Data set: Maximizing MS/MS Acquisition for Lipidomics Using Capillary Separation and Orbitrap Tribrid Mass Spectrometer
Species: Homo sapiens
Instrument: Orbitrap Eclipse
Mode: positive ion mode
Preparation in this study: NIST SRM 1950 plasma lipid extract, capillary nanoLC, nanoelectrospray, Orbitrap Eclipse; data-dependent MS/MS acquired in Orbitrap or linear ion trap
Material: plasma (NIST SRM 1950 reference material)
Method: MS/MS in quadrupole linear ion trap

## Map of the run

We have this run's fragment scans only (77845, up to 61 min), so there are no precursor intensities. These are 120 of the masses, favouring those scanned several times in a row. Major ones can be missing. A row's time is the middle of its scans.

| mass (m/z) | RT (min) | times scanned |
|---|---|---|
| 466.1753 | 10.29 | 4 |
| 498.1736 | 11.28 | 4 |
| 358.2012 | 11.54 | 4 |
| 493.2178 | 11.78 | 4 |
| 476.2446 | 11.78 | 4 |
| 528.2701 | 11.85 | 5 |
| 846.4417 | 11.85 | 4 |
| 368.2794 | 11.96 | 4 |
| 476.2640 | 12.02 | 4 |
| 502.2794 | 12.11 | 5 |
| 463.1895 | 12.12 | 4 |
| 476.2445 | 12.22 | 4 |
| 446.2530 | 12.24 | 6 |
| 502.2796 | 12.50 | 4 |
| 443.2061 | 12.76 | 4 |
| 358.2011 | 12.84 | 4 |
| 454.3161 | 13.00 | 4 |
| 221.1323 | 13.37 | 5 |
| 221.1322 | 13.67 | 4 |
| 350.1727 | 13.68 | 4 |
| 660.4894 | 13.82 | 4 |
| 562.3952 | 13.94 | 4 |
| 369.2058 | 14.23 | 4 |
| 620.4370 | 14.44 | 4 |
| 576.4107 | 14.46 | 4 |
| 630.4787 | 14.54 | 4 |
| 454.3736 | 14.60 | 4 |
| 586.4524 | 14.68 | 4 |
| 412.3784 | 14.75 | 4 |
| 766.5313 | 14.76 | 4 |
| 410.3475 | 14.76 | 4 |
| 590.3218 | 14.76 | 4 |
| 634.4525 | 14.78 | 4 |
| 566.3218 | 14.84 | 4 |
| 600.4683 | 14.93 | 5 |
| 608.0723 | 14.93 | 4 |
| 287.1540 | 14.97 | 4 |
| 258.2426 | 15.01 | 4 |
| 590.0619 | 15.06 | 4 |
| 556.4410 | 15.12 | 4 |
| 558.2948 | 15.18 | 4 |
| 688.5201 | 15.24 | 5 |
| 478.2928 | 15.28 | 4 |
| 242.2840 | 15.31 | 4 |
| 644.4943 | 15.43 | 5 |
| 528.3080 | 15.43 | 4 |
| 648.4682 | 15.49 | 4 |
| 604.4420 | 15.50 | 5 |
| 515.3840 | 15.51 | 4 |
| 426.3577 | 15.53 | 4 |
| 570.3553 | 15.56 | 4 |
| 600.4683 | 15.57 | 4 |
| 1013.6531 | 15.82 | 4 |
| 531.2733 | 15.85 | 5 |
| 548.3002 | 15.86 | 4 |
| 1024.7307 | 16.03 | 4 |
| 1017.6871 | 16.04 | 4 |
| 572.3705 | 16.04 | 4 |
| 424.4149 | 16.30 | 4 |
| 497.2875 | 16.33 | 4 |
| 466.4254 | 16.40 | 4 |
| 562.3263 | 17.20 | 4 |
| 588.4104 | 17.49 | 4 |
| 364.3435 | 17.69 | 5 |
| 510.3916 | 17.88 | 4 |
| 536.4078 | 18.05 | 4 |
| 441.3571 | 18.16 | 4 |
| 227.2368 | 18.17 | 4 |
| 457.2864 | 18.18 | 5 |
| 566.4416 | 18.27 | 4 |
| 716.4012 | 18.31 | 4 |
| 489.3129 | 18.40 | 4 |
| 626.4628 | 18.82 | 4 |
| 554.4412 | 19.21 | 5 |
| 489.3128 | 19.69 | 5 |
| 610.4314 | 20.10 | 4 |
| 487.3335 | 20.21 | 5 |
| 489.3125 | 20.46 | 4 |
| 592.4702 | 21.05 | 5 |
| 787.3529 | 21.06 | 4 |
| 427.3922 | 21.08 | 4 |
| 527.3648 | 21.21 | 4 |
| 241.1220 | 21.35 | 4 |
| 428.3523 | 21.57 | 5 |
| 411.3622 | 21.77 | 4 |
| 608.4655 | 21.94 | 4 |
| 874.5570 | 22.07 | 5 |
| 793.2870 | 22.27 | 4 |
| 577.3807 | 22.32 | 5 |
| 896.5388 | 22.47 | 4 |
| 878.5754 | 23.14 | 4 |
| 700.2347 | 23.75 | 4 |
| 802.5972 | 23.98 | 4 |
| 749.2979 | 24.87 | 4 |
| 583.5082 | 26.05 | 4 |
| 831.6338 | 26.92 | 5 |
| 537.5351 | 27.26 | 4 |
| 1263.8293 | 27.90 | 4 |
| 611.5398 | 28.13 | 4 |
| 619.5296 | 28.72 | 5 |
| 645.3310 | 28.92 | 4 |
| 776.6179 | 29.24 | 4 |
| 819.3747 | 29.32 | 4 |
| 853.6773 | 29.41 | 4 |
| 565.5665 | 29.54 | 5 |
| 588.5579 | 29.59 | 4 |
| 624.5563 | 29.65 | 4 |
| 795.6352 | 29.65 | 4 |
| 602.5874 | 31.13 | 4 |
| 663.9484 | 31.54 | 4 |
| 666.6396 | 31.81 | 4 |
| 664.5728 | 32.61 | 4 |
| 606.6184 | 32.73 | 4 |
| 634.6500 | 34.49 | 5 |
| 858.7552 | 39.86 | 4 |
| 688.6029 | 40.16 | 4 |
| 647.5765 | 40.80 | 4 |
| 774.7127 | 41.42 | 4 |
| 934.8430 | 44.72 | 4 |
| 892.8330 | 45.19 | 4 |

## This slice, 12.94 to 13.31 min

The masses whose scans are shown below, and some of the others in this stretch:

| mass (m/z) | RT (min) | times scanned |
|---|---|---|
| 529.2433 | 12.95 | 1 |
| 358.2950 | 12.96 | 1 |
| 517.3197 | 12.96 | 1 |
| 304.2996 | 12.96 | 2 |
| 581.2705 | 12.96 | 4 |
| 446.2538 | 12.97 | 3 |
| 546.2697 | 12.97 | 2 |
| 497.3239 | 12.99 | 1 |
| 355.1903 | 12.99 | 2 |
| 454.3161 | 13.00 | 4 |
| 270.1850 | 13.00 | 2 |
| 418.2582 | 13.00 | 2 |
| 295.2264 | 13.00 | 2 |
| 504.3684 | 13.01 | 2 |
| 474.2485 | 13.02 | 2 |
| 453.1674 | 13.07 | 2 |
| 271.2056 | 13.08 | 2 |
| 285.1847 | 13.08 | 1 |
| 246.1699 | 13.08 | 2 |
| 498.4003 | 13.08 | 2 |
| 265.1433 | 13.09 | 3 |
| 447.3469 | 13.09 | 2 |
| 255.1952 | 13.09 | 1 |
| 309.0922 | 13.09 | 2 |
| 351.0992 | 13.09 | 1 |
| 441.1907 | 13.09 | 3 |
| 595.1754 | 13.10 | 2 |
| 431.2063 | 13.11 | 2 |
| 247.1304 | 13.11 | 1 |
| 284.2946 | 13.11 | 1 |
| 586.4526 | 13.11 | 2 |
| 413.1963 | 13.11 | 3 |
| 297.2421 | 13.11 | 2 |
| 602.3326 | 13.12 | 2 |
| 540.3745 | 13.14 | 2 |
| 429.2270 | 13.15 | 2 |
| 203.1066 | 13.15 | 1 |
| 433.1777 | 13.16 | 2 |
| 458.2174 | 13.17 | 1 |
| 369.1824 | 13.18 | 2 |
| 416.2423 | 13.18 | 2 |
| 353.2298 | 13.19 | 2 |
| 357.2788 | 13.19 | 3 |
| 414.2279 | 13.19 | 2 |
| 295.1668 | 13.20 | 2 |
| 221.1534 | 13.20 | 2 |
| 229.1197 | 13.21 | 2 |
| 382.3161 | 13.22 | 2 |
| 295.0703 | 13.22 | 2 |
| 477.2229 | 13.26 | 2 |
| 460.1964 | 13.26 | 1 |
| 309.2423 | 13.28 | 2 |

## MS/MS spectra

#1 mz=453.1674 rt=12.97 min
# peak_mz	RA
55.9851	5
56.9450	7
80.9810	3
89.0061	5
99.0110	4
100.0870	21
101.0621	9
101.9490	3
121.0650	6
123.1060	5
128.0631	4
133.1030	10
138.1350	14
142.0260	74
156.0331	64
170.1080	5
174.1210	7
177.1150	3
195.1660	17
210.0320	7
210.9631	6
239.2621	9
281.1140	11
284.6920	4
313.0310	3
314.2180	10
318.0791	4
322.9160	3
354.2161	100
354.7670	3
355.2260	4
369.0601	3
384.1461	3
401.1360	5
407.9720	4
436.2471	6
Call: No formula scored well. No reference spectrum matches.

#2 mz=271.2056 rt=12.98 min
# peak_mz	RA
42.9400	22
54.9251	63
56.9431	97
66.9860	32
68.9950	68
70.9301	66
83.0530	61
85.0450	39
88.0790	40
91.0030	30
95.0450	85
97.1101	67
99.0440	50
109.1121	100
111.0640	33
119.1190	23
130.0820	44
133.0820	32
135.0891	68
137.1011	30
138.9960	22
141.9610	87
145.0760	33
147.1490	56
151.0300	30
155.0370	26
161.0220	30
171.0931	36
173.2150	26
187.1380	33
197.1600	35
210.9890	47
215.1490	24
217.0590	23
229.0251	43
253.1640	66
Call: No formula scored well. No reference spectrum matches.

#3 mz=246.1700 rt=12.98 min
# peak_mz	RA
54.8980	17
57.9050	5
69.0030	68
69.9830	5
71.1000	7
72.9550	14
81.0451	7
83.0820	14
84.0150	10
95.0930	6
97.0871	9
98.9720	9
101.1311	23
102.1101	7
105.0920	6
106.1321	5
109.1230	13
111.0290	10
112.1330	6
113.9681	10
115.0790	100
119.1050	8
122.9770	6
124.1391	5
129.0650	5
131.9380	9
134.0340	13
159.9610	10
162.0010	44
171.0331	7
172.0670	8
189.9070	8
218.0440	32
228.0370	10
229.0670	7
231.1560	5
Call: Ion formula probably C12H24NO4+. Much of the strong signal is not assigned to this ion.

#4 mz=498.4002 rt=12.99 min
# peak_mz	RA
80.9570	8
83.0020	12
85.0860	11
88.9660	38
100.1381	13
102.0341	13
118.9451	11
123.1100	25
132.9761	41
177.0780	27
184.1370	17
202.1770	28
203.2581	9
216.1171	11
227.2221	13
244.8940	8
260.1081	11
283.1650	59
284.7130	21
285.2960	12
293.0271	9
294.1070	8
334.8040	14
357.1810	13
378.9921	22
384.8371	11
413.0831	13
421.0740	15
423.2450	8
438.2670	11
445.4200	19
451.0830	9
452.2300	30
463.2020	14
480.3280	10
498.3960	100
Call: No formula scored well. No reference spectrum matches.

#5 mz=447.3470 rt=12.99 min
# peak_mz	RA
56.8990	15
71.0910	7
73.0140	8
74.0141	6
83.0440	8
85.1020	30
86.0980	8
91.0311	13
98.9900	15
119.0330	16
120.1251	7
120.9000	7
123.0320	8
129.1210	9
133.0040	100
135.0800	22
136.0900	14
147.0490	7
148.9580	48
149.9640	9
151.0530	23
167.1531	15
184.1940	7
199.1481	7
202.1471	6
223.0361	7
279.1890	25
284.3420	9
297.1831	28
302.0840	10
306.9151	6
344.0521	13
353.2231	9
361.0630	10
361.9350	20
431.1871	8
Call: Ion formula probably C28H47O4+. Much of the strong signal is not assigned to this ion.

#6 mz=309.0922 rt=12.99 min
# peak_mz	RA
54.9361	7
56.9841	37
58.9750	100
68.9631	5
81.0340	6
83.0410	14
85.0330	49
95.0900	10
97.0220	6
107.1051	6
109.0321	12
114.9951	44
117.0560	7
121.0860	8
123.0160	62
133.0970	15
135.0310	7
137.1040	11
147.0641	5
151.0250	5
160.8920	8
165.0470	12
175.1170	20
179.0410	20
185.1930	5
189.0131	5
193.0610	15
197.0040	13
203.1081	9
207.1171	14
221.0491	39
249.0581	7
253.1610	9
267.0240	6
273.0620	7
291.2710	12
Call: No formula scored well. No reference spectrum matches.

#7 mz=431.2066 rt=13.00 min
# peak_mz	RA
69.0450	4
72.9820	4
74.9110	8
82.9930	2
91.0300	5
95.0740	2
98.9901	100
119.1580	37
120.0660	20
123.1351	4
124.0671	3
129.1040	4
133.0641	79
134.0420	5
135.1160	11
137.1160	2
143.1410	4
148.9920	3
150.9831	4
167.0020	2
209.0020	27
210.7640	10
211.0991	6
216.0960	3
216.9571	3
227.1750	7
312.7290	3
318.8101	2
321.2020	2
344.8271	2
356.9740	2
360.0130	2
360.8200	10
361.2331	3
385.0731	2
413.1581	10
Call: Ion formula probably C24H31O7+. Much of the strong signal is not assigned to this ion.

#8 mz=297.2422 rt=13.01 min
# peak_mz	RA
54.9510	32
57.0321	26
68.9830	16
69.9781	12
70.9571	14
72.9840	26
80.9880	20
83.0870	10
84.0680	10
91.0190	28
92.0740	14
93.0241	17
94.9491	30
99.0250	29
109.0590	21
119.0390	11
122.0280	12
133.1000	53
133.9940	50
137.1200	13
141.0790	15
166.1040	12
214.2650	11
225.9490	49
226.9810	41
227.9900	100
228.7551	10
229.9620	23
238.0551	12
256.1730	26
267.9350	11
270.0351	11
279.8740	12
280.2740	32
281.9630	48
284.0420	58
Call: Ion formula probably C18H33O3+. Much of the strong signal is not assigned to this ion.

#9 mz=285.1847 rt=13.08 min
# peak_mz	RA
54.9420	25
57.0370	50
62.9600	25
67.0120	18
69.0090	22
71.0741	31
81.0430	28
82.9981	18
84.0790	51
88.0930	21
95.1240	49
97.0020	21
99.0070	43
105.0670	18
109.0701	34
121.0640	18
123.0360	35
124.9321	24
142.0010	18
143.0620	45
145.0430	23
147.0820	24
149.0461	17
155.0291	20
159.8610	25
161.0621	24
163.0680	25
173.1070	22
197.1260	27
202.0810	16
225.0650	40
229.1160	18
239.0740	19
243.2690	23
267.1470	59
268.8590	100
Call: No formula scored well. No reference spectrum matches.

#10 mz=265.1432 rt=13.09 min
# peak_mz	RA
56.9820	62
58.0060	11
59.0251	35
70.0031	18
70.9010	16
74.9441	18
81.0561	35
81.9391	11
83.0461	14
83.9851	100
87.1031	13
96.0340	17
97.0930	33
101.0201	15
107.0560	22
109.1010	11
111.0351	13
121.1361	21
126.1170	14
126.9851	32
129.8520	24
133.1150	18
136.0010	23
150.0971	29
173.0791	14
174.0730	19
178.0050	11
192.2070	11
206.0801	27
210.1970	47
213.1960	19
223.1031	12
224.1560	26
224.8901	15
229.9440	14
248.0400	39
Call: Ion formula probably C15H21O4+. This scan alone may not settle the call. Much of the strong signal is not assigned to this ion.

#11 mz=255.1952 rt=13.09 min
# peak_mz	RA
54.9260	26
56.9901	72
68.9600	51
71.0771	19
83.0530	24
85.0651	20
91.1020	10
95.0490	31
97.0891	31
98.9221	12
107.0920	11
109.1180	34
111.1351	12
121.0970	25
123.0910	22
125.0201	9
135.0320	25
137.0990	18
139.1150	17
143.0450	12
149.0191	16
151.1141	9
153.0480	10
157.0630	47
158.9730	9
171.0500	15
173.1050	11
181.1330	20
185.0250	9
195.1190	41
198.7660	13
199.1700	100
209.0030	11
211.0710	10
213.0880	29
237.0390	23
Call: No formula scored well. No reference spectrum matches.

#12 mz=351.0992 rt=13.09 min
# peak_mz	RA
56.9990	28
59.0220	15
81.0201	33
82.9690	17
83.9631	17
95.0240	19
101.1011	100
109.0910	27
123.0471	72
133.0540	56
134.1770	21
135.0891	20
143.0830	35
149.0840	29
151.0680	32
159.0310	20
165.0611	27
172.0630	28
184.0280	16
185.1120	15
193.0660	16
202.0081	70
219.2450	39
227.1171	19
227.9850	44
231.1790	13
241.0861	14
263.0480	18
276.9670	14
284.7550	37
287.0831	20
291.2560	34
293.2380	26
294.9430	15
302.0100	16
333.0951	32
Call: Mass differences fit CH2O2 + H2O to 287.0831. No formula scored well. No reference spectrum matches.

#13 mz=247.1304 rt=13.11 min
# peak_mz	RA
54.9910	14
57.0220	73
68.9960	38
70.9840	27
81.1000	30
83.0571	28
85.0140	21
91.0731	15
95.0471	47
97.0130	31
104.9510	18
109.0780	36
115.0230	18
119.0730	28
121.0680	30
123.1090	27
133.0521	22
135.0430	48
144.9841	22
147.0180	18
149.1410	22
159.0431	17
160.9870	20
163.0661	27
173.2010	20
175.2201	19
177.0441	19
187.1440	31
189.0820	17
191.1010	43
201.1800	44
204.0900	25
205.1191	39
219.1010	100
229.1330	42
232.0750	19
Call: Mass differences fit C2H2O to 205.1191. No formula scored well. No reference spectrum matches.

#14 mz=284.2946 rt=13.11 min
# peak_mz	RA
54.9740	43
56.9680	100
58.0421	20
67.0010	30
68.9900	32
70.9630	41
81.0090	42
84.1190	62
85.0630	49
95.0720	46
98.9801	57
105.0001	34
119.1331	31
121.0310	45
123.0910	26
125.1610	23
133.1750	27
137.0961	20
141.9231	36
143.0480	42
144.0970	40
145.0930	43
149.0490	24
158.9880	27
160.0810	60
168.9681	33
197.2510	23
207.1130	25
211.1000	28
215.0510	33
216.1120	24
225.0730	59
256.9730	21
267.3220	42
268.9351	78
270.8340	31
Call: Ion formula probably C18H38NO+. Much of the strong signal is not assigned to this ion.

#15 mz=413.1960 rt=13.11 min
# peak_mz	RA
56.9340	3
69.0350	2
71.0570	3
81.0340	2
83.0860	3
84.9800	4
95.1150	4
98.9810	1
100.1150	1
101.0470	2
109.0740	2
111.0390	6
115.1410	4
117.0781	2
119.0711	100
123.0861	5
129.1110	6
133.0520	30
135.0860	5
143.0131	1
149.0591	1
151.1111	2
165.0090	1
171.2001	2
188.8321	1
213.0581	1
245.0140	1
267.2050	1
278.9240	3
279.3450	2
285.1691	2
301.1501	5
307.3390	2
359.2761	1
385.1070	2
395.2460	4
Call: Ion formula C24H29O6+; adduct and structure open. This scan alone may not settle the call.

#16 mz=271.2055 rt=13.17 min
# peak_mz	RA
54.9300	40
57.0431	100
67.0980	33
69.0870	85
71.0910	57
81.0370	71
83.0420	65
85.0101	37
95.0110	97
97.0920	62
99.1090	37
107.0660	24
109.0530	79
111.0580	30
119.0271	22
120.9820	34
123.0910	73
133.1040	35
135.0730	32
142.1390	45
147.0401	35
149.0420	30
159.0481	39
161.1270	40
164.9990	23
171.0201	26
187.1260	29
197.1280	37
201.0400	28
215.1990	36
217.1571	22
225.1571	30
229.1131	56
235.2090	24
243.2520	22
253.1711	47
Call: No formula scored well. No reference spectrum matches.

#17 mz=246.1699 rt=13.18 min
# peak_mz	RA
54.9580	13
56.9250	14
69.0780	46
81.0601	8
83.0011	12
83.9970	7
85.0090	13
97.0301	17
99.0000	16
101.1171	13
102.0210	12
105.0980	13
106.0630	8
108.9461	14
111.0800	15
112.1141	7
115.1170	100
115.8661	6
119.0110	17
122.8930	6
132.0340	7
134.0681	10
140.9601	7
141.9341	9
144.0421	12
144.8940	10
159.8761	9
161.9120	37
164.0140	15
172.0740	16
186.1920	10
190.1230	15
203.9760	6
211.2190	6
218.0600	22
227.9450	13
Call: Ion formula probably C12H24NO4+. Much of the strong signal is not assigned to this ion.

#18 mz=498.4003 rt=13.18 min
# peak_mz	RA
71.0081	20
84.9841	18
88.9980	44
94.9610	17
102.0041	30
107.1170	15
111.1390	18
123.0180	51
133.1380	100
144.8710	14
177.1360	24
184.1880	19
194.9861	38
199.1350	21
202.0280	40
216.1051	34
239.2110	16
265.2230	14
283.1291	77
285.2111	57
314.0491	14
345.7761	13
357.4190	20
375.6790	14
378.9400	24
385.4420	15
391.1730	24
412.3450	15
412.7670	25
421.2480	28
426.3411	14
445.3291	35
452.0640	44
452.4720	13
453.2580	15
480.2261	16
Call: No formula scored well. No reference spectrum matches.

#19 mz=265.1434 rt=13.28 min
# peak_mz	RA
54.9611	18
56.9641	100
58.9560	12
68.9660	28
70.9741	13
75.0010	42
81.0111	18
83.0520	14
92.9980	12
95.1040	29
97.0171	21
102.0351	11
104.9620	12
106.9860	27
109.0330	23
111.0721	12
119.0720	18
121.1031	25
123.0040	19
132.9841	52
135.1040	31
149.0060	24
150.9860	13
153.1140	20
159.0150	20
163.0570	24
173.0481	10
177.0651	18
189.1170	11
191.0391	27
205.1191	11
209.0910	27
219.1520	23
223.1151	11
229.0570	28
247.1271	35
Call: Ion formula probably C15H21O4+.

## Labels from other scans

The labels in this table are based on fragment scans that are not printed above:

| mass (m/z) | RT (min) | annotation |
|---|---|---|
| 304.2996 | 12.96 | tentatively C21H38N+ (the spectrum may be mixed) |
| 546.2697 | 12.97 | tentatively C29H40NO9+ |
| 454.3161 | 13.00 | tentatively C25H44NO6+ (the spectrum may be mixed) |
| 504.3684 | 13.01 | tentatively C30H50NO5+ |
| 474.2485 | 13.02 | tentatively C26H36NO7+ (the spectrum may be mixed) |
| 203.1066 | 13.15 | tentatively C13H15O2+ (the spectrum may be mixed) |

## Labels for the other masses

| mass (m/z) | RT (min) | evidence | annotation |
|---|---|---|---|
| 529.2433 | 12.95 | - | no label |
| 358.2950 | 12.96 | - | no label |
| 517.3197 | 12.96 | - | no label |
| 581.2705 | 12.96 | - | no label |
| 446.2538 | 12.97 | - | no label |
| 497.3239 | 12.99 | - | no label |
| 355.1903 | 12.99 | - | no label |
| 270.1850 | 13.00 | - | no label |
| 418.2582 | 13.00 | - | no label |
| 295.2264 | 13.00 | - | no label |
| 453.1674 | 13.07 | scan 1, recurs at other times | no label (perhaps background, or a peak's tail) |
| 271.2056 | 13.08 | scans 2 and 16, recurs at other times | no label (perhaps background, or a peak's tail) |
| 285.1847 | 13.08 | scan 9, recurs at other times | no label (perhaps background, or a peak's tail) |
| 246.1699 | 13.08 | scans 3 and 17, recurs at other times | tentatively C12H24NO4+ (the spectrum may be mixed) (perhaps background, or a peak's tail) |
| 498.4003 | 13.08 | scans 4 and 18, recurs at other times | no label (perhaps background, or a peak's tail) |
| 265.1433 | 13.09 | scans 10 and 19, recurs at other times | tentatively C15H21O4+ (the spectrum may be mixed) (perhaps background, or a peak's tail) |
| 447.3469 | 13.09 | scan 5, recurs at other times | tentatively C28H47O4+ (the spectrum may be mixed) (perhaps background, or a peak's tail) |
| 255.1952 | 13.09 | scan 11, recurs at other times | no label (perhaps background, or a peak's tail) |
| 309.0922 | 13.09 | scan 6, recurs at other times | no label (perhaps background, or a peak's tail) |
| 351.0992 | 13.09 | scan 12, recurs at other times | no label (perhaps background, or a peak's tail) |
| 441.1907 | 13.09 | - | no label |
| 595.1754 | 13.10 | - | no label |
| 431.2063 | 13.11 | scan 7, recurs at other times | tentatively C24H31O7+ (the spectrum may be mixed) (perhaps background, or a peak's tail) |
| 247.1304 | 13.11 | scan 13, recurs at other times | no label (perhaps background, or a peak's tail) |
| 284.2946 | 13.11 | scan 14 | tentatively C18H38NO+ (the spectrum may be mixed) |
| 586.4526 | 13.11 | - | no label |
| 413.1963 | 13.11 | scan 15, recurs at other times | probably C24H29O6+ (perhaps background, or a peak's tail) |
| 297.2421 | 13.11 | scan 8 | tentatively C18H33O3+ (the spectrum may be mixed) |
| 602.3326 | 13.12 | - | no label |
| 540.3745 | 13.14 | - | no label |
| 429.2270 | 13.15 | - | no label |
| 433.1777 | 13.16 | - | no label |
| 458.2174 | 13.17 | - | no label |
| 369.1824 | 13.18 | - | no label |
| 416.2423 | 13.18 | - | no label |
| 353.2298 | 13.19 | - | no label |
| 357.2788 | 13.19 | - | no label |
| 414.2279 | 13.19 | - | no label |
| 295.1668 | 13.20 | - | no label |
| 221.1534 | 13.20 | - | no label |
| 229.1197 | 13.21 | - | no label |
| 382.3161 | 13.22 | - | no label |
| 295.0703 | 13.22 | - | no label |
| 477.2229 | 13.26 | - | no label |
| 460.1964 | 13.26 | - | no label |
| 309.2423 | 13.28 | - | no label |